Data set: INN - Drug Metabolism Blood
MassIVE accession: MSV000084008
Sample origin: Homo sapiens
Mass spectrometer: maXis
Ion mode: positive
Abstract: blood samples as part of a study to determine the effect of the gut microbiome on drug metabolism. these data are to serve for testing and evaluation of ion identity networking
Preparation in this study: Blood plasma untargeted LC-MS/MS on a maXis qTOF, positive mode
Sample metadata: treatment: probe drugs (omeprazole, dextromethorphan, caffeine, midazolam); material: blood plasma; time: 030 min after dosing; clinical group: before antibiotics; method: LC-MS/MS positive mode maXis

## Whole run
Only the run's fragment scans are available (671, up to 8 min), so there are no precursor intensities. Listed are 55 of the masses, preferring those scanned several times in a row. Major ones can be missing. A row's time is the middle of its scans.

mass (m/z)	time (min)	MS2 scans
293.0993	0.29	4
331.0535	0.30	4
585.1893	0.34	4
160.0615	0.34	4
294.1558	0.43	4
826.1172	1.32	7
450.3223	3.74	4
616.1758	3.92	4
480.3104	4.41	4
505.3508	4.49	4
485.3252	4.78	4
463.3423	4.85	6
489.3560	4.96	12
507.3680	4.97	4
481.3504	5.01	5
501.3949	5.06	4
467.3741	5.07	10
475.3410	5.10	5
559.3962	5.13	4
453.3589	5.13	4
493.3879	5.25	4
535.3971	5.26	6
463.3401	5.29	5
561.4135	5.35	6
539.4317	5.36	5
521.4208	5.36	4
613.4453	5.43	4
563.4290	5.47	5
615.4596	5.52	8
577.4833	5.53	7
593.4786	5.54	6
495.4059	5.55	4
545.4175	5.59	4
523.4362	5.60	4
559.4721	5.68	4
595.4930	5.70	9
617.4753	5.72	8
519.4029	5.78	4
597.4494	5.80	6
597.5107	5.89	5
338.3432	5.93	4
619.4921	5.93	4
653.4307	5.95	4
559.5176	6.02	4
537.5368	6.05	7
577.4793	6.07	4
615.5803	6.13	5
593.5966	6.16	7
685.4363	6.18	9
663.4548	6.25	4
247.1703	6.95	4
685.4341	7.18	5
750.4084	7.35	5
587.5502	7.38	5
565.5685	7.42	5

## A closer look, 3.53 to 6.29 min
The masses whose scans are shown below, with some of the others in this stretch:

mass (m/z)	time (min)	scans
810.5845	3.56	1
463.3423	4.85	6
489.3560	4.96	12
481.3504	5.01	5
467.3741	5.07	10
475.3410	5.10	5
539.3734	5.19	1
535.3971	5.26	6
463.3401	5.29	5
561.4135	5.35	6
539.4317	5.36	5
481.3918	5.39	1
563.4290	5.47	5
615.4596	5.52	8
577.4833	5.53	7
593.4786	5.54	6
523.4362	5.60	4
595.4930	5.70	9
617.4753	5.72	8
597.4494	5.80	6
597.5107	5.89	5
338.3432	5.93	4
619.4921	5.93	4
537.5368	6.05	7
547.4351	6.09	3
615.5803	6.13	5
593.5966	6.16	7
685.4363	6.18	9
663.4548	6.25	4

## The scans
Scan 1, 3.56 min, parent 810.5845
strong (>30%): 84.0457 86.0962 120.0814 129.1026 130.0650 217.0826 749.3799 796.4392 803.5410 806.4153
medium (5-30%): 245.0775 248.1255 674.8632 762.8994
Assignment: Fragments with one fitting formula: 86.0962 C5H12N+, 84.0457 C4H6NO+. Often a marker: 86.0962 (leucine or isoleucine immonium), 84.0457 (glutamate or glutamine fragment); isomers are possible.

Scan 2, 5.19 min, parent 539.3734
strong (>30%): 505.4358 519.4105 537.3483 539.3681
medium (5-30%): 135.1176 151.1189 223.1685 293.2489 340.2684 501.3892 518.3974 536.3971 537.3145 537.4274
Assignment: Tentative composition C32H52NaO5+. This ion alone may not settle the call. Some main peaks are unassigned, so the spectrum may be mixed.

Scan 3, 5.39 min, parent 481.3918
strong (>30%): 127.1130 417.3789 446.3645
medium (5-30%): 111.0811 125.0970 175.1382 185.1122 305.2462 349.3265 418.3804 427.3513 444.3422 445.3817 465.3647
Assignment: Mass differences fit CH2O2 + H2O to 417.3789.

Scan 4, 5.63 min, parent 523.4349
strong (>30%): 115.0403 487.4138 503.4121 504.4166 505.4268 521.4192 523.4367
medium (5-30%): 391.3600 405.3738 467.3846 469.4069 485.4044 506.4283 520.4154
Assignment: Assigned ions: 505.4268 C32H57O4+, 487.4138 C32H55O3+, 115.0403 C5H7O3+. Precursor ion composition C32H59O5+; no structure assigned.

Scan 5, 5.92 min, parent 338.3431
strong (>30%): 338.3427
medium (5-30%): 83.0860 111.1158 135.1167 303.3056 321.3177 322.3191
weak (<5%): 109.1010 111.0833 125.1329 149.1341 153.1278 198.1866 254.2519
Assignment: Assigned ions: 321.3177 C22H41O+, 303.3056 C22H39+, 149.1341 C11H17+, 135.1167 C10H15+, 111.1158 C8H15+, 83.0860 C6H11+. C22H44NO+; most likely C22H43NO as [M+H]+. No structure assigned. (p = 0.96)

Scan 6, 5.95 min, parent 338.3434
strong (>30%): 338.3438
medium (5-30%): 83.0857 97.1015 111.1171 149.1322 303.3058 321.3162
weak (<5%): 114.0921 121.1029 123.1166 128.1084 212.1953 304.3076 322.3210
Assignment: C22H44NO+; most likely C22H43NO as [M+H]+. No structure assigned. (p = 0.97) Class: Fatty Acyls.

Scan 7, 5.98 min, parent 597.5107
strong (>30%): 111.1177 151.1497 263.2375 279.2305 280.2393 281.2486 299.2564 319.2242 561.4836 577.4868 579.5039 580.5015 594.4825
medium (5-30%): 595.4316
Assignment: Tentative composition C36H69O6+. (p = 0.61)

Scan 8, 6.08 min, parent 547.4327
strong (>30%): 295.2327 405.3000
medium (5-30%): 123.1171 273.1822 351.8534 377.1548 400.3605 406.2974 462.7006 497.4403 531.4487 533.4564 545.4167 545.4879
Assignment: Ranked ion formulas (unconfirmed): C29H59N2O7+ 0.27.

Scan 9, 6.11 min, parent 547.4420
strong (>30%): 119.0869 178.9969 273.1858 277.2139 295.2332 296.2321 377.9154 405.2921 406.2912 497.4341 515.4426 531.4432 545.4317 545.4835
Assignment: Not annotated.

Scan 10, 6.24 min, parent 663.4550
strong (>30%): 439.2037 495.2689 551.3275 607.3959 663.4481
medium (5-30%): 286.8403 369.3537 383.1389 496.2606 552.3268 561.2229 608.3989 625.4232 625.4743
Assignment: Peaks explained: 607.3959 C38H56O4P+, 495.2689 C30H40O4P+. C42H64O4P+; most likely C42H63O4P as [M+H]+. No structure assigned. (p = 0.92). Class: Organic phosphoric acids and derivatives.
Structure candidates for C42H63O4P [M+H]+, most likely first:
- 0.22 Tris(2,4-di-tert-butylphenyl)phosphate, CC(C)(C)c1ccc(OP(=O)(Oc2ccc(C(C)(C)C)cc2C(C)(C)C)Oc2ccc(C(C)(C)C)cc2C(C)(C)C)c(C(C)(C)C)c1
- 0.78 other

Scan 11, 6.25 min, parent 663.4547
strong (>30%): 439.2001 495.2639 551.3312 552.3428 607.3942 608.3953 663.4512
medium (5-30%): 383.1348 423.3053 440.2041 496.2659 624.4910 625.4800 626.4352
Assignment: Fragments: 607.3942 C38H56O4P+, 495.2639 C30H40O4P+. The ion is C42H64O4P+. (p = 0.99) Class: Organic phosphoric acids and derivatives.

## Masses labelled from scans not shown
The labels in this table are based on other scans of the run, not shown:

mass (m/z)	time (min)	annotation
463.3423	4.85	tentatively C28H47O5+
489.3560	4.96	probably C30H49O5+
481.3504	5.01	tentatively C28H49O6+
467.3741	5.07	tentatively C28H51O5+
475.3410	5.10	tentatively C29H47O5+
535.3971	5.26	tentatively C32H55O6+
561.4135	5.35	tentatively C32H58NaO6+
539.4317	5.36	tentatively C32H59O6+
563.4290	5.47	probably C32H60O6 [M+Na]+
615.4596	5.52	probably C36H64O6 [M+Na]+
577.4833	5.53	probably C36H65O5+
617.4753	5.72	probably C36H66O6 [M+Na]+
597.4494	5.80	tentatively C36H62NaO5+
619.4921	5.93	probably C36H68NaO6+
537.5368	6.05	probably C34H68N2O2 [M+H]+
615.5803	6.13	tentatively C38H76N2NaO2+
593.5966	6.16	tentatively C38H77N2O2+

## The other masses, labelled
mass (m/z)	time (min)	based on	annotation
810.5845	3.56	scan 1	unknown
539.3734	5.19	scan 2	tentatively C32H52NaO5+ (the spectrum may be mixed)
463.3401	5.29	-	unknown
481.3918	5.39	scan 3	unknown
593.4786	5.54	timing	probably [M+H]+ of the molecule that gives 615.4596 (C36H64O6)
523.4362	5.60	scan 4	C32H59O5+
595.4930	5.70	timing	probably [M+H]+ of the molecule that gives 617.4753 (C36H66O6)
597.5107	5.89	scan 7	tentatively C36H69O6+
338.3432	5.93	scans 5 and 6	probably C22H43NO [M+H]+
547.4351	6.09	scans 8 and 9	unknown
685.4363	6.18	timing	probably [M+Na]+ of the molecule that gives 663.4548 (C42H63O4P)
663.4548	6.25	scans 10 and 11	probably C42H63O4P [M+H]+

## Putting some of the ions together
- At 5.52 min, 2 masses probably come from one molecule, C36H64O6: 615.4596 [M+Na]+ and 593.4786 [M+H]+.
- At 5.72 min, 2 masses probably come from one molecule, C36H66O6: 617.4753 [M+Na]+ and 595.4930 [M+H]+.
- At 6.25 min, 2 masses probably come from one molecule, C42H63O4P: 663.4548 [M+H]+ and 685.4363 [M+Na]+.